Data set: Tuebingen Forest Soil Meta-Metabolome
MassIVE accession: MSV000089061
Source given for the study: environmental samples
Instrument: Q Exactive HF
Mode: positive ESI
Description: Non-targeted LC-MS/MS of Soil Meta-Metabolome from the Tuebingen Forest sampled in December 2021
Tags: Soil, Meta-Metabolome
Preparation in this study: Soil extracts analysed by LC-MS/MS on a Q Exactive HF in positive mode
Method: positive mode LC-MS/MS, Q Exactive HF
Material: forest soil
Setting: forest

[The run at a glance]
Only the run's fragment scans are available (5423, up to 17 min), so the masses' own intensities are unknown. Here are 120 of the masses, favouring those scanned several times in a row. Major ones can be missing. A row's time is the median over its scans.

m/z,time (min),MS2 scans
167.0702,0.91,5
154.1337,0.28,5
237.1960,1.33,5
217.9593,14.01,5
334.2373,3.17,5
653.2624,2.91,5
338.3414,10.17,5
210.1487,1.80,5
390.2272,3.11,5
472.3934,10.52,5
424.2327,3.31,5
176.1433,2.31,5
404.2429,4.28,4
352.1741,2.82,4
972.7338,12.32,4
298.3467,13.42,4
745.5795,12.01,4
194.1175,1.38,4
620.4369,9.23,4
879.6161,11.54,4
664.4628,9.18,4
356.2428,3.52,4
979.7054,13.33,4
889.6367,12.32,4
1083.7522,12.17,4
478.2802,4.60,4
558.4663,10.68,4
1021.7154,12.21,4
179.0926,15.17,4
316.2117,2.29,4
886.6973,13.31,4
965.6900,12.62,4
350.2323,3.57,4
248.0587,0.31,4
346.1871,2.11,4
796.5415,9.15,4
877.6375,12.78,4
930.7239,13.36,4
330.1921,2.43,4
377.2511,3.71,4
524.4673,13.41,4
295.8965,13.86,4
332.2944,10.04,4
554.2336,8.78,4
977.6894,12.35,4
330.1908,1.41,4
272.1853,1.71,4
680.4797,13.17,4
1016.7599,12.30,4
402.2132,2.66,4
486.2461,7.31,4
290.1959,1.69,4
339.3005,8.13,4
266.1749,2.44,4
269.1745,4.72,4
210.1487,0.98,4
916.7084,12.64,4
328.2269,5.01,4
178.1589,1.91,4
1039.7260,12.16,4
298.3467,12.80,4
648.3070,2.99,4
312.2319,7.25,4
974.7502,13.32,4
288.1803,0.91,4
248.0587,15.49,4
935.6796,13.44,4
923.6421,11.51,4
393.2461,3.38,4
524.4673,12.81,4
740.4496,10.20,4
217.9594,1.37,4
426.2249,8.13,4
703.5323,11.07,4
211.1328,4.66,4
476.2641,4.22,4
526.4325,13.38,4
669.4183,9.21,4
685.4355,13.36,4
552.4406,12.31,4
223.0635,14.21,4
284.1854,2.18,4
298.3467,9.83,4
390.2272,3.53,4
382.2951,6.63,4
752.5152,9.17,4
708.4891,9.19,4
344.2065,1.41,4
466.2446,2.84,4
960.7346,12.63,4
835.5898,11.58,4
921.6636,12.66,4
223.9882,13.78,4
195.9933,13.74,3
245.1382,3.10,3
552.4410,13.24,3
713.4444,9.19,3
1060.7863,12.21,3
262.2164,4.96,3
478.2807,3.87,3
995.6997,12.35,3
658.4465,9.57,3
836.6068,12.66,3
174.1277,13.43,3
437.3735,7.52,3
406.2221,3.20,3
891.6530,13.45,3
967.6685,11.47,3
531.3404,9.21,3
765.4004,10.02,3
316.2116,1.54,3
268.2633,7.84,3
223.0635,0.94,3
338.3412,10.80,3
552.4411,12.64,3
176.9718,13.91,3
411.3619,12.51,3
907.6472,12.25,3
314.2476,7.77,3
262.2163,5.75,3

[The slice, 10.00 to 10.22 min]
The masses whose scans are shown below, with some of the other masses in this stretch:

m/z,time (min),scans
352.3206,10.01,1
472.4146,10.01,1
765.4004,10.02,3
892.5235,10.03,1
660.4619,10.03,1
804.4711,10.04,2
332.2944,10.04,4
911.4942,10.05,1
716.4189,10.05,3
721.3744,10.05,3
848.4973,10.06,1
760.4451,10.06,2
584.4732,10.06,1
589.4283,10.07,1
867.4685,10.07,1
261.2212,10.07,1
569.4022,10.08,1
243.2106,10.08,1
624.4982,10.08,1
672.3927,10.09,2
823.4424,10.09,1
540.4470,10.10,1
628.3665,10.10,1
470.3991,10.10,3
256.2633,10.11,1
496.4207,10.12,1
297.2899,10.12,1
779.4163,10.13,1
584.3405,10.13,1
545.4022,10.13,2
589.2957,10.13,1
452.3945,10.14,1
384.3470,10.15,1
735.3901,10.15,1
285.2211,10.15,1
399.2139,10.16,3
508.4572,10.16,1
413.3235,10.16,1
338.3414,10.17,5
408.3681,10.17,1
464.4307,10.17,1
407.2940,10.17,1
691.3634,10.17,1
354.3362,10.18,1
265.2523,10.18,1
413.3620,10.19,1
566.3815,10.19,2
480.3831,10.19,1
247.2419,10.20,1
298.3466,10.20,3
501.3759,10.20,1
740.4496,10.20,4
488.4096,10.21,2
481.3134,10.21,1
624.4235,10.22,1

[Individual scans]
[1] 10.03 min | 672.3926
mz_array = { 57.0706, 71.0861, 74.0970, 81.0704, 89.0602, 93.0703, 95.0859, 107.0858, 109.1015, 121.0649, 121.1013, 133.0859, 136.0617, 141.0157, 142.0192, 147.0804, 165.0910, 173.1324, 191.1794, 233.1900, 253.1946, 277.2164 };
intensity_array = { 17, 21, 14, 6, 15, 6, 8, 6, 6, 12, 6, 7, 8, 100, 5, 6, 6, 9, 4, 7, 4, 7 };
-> Fragments with one fitting formula: 147.0804 C10H11O+, 121.0649 C8H9O+, 95.0859 C7H11+, 89.0602 C4H9O2+, 74.0970 C4H12N+. Formula candidates: C32H59NNaO12+, score 0.14.

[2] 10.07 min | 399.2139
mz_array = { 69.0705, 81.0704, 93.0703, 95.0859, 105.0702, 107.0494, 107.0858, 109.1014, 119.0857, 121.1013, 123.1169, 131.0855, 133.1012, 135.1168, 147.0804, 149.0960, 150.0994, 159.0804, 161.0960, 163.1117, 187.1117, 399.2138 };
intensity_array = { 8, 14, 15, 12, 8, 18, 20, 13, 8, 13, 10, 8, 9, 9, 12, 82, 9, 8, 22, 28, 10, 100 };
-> Assigned product ions: 163.1117 C11H15O+, 161.0960 C11H13O+, 149.0960 C10H13O+, 107.0858 C8H11+. Ion C22H32NaO5+, likely [M+Na]+ of C22H32O5; structure open. (p = 0.90)

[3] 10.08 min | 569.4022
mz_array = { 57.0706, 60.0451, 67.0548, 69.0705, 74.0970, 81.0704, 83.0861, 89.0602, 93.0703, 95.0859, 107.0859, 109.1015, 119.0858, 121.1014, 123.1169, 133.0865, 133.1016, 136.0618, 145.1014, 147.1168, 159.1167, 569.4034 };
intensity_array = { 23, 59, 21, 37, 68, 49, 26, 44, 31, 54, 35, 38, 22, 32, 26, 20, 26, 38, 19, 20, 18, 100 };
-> Fragments with one fitting formula: 109.1015 C8H13+, 107.0859 C8H11+, 95.0859 C7H11+, 89.0602 C4H9O2+, 81.0704 C6H9+. Commonly read as 89.0602 (polyethylene glycol unit), though other structures fit.

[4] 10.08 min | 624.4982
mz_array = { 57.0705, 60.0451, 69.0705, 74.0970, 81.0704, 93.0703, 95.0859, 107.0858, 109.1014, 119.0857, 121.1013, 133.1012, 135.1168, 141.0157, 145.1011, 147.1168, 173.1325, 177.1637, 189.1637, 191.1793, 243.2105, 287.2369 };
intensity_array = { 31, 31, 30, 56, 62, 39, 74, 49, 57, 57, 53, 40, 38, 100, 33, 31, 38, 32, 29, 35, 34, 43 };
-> Fragments with one fitting formula: 119.0857 C9H11+, 109.1014 C8H13+, 95.0859 C7H11+, 81.0704 C6H9+, 74.0970 C4H12N+.

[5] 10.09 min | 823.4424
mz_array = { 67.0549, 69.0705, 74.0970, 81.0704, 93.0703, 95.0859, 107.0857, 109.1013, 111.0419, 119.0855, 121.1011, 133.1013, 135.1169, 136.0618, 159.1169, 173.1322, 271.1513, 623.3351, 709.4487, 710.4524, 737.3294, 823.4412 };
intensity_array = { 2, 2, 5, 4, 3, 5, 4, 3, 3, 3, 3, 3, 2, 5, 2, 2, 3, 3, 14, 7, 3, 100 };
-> Fragments with one fitting formula: 109.1013 C8H13+, 107.0857 C8H11+, 95.0859 C7H11+, 81.0704 C6H9+, 74.0970 C4H12N+.

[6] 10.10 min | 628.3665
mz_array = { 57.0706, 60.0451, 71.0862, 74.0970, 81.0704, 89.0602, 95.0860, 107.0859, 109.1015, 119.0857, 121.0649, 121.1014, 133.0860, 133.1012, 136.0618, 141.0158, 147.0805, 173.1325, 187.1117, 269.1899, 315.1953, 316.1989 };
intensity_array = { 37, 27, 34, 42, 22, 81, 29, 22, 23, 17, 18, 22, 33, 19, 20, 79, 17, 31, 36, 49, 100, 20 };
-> Tentative composition C30H55NNaO11+. Another ion of the same compound would help confirm this. (p = 0.55)

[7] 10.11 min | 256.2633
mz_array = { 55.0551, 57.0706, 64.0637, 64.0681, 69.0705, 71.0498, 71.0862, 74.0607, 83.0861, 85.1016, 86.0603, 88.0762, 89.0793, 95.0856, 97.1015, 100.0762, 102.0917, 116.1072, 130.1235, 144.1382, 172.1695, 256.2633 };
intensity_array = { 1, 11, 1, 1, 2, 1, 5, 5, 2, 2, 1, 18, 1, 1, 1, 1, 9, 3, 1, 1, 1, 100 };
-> Composition C16H34NO+; not identified further. (p = 1.00) Likely class: Fatty Acyls. May be an in-source fragment.

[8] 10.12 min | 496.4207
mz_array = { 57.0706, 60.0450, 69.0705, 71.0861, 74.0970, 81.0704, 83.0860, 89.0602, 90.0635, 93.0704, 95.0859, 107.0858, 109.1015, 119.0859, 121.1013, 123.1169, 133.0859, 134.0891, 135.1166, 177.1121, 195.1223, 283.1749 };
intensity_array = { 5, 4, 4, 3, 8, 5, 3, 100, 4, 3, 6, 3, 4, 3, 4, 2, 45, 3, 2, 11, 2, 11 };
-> Ion C26H58NO7+, likely [M+NH4]+ of C26H54O7; structure open. (p = 0.90)

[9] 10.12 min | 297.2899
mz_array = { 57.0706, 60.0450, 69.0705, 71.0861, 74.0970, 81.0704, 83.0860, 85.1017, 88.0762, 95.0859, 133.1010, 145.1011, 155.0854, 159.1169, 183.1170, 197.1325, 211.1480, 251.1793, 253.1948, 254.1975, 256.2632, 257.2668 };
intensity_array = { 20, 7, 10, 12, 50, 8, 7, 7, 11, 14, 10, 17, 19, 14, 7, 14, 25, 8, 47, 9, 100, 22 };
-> Composition C18H37N2O+; not identified further. Another ion of the same compound would help confirm this. (p = 0.93)

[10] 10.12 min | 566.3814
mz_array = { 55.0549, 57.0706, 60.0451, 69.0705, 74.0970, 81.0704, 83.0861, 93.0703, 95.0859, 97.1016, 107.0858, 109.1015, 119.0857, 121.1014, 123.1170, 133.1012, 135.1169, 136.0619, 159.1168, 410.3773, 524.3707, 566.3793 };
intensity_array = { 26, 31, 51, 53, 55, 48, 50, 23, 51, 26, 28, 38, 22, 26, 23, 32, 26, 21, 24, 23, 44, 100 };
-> Tentative composition C33H53NNaO5+. Another ion of the same compound would help confirm this. (p = 0.77)

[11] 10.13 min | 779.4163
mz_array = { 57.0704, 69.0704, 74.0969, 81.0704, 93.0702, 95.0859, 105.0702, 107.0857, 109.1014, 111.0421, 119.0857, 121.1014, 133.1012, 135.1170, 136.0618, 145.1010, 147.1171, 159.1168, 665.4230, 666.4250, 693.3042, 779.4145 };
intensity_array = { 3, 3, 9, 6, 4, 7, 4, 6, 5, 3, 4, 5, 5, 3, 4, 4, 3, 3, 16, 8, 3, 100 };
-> Fragments with one fitting formula: 109.1014 C8H13+, 107.0857 C8H11+, 95.0859 C7H11+, 81.0704 C6H9+, 74.0969 C4H12N+.

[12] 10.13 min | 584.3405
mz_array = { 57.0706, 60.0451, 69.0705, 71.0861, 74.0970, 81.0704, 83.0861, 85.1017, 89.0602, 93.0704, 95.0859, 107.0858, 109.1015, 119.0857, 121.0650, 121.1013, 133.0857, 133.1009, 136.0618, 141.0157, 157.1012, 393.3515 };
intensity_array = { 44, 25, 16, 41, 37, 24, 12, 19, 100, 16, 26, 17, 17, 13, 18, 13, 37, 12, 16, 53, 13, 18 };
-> Tentative composition C30H50NO10+. The call may need more than this one scan. (p = 0.59)

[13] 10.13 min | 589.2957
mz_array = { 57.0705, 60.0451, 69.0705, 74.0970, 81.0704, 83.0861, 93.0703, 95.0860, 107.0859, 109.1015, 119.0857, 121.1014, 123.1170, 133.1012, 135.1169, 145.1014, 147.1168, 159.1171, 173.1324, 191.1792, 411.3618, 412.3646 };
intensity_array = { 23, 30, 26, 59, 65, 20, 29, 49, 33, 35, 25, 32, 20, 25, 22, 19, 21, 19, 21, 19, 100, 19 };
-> Fragments with one fitting formula: 109.1015 C8H13+, 107.0859 C8H11+, 95.0860 C7H11+, 93.0703 C7H9+, 81.0704 C6H9+.

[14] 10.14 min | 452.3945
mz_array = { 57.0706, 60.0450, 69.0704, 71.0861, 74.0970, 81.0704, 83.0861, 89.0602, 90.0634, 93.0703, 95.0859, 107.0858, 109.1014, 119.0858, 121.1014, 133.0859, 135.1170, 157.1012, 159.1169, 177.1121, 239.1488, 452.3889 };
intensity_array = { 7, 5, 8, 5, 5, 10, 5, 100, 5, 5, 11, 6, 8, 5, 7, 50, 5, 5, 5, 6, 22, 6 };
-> Fragments: 239.1488 C10H23O6+, 109.1014 C8H13+, 95.0859 C7H11+, 81.0704 C6H9+, 69.0704 C5H9+, 57.0706 C4H9+. Ion C24H54NO6+, likely [M+NH4]+ of C24H50O6; structure open. (p = 0.91). Likely class: Organooxygen compounds.
Candidates for C24H50O6 [M+NH4]+, with the chance of each:
- CCCCCCCCCCCCCCOCCOCCOCCOCCOCCO (0.54)
- none of these (0.46)

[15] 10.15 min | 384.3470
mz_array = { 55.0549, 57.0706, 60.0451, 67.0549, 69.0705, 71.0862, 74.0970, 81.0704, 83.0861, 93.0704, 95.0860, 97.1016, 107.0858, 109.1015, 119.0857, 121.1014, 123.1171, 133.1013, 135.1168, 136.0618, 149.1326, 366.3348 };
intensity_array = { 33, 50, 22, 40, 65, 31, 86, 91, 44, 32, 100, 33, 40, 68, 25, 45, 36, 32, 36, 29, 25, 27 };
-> Assigned ions: 109.1015 C8H13+, 95.0860 C7H11+, 81.0704 C6H9+. Composition C23H46NO3+; not identified further. (p = 1.00)

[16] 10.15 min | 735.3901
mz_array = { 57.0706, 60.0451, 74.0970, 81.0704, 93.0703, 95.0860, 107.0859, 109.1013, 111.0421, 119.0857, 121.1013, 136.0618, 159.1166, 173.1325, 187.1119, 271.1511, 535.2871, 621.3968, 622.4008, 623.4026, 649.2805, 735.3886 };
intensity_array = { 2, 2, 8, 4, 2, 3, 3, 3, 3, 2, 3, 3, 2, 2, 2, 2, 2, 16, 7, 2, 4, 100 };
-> Fragments with one fitting formula: 109.1013 C8H13+, 107.0859 C8H11+, 95.0860 C7H11+, 93.0703 C7H9+, 81.0704 C6H9+.

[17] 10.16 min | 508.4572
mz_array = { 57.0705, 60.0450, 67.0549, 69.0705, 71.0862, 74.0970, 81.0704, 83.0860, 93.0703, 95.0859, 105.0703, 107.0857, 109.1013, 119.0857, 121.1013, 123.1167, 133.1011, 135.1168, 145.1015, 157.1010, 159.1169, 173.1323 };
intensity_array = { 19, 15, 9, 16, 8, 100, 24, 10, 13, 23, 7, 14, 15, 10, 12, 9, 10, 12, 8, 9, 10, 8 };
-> Tentative composition C28H62NO6+. The call may need more than this one scan. (p = 0.64)

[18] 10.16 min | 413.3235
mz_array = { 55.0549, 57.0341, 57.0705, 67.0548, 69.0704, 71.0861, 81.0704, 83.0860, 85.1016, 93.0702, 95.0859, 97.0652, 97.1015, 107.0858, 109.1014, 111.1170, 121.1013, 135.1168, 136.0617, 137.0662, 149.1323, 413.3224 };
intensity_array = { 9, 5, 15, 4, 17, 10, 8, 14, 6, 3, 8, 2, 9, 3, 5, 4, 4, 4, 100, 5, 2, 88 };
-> Composition C22H46NaO5+; not identified further. Another ion of the same compound would help confirm this.

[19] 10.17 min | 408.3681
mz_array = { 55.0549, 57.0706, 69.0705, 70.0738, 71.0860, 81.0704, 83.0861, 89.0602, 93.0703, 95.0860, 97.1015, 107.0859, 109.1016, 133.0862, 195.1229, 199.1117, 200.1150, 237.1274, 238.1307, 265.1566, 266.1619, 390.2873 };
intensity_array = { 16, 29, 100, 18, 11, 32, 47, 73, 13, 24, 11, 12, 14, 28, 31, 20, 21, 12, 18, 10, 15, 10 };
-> [M+NH4]+ of C22H46O5; a weak lead is 2-[2-[2-(2-tetradecoxyethoxy)ethoxy]ethoxy]ethanol, CCCCCCCCCCCCCCOCCOCCOCCOCCO or something close to it. (p = 0.59) Likely class: Organooxygen compounds. A better scan would help confirm this.

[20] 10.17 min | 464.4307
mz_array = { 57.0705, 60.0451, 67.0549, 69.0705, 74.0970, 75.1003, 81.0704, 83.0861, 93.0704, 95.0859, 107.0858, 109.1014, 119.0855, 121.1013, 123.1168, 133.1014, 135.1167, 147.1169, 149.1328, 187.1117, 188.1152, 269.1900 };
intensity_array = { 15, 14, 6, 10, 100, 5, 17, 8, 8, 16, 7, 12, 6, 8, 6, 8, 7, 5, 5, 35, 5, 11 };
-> Fragments with one fitting formula: 109.1014 C8H13+, 95.0859 C7H11+, 93.0704 C7H9+, 81.0704 C6H9+, 74.0970 C4H12N+.

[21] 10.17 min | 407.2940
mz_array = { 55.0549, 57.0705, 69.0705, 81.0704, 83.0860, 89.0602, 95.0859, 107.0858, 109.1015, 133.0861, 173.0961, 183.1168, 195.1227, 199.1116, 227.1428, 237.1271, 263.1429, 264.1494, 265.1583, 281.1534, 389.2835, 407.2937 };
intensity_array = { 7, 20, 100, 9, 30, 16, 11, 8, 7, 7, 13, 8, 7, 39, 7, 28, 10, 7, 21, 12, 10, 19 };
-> Composition C28H39O2+; not identified further. (p = 0.97)

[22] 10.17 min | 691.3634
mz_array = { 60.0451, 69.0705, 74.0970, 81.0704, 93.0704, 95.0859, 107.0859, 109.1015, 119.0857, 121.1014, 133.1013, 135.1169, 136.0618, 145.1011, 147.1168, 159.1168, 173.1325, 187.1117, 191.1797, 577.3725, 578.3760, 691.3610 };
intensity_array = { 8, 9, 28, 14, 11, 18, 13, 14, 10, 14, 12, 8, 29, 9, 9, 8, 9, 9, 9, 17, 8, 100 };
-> Fragments with one fitting formula: 109.1015 C8H13+, 107.0859 C8H11+, 95.0859 C7H11+, 93.0704 C7H9+, 81.0704 C6H9+.

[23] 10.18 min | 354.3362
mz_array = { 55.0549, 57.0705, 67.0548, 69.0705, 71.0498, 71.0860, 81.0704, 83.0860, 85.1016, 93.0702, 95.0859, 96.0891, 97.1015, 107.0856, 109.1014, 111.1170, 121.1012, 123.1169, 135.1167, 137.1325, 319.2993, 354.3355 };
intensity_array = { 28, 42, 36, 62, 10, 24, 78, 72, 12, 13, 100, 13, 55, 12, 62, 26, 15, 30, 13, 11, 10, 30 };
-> Composition C22H44NO2+; not identified further. (p = 1.00)

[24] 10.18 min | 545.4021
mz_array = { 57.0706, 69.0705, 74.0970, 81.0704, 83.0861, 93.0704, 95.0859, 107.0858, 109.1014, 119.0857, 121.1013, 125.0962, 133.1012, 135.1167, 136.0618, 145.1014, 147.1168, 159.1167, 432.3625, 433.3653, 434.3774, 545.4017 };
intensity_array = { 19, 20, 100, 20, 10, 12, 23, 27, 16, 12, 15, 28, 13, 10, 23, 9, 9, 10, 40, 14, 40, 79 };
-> Fragments with one fitting formula: 125.0962 C8H13O+, 109.1014 C8H13+, 107.0858 C8H11+, 95.0859 C7H11+, 81.0704 C6H9+.

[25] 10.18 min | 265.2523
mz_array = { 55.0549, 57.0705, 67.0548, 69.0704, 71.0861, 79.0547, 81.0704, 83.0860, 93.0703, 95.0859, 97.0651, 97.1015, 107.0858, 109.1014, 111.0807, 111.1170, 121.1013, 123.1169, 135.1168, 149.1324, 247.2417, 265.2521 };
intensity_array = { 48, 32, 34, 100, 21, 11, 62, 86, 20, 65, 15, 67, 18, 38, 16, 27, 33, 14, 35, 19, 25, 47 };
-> Composition C18H33O+; not identified further. (p = 1.00) Likely class: Fatty Acyls.

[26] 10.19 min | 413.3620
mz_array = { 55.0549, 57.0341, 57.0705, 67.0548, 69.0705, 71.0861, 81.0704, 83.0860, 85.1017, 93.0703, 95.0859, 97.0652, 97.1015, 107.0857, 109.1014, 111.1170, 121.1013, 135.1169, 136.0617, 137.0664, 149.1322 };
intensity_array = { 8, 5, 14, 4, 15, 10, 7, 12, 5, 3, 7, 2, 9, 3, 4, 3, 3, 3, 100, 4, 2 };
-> Assigned ions: 97.1015 C7H13+, 83.0860 C6H11+, 71.0861 C5H11+, 69.0705 C5H9+, 57.0705 C4H9+, 55.0549 C4H7+. Tentative composition C25H49O4+. Much of the strong signal is not assigned to this ion.

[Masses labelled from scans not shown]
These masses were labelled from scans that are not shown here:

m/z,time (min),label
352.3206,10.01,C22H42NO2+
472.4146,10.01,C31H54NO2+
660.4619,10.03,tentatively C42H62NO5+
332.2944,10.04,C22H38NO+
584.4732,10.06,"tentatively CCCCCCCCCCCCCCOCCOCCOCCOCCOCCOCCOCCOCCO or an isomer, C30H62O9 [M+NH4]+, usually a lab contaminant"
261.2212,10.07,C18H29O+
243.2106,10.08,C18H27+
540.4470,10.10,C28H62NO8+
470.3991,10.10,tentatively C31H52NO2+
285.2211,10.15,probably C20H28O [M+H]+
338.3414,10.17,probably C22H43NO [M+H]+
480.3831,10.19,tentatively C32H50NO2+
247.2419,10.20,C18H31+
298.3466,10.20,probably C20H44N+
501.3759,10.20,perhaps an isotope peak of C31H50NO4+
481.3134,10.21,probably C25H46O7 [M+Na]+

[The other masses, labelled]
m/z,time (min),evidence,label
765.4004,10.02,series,"probably an ethoxylated polymer, one of a series 44.026 Da apart in neutral mass"
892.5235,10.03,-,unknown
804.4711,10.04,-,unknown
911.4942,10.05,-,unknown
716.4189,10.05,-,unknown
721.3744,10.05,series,"probably an ethoxylated polymer, one of a series 44.026 Da apart in neutral mass"
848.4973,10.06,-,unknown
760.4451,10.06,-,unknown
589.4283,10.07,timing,"probably [M+Na]+ of the molecule that gives 584.4732 (tentatively CCCCCCCCCCCCCCOCCOCCOCCOCCOCCOCCOCCOCCO or an isomer), usually a lab contaminant"
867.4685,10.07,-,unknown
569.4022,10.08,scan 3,unknown
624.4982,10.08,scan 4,unknown
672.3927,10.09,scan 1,unknown
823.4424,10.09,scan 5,unknown
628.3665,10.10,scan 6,tentatively C30H55NNaO11+
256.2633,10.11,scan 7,C16H34NO+
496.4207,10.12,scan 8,probably C26H54O7 [M+NH4]+
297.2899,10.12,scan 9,probably C18H37N2O+
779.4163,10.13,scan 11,unknown
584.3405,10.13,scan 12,tentatively C30H50NO10+
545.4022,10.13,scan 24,unknown
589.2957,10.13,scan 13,unknown
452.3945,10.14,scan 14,probably C24H50O6 [M+NH4]+
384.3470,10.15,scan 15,C23H46NO3+
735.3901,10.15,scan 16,unknown
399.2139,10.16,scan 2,probably C22H32O5 [M+Na]+
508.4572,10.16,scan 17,tentatively C28H62NO6+
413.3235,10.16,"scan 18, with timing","probably [M+Na]+ of the molecule that gives 408.3681 (C22H46O5), usually a lab contaminant"
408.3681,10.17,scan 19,"tentatively 2-[2-[2-(2-tetradecoxyethoxy)ethoxy]ethoxy]ethanol or an isomer, C22H46O5 [M+NH4]+, usually a lab contaminant"
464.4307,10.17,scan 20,unknown
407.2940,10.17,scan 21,C28H39O2+
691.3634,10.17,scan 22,unknown
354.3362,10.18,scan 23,C22H44NO2+
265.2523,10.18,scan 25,C18H33O+
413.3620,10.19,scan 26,tentatively C25H49O4+ (the spectrum may be mixed)
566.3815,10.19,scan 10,tentatively C33H53NNaO5+
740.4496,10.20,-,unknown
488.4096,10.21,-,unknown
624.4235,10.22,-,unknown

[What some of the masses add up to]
- At 10.06 min, 2 masses probably come from one molecule, tentatively CCCCCCCCCCCCCCOCCOCCOCCOCCOCCOCCOCCOCCO or an isomer (C30H62O9), usually a lab contaminant: 584.4732 [M+NH4]+ and 589.4283 [M+Na]+.
- At 10.17 min, 2 masses probably come from one molecule, tentatively 2-[2-[2-(2-tetradecoxyethoxy)ethoxy]ethoxy]ethanol or an isomer (C22H46O5), usually a lab contaminant: 408.3681 [M+NH4]+ and 413.3235 [M+Na]+.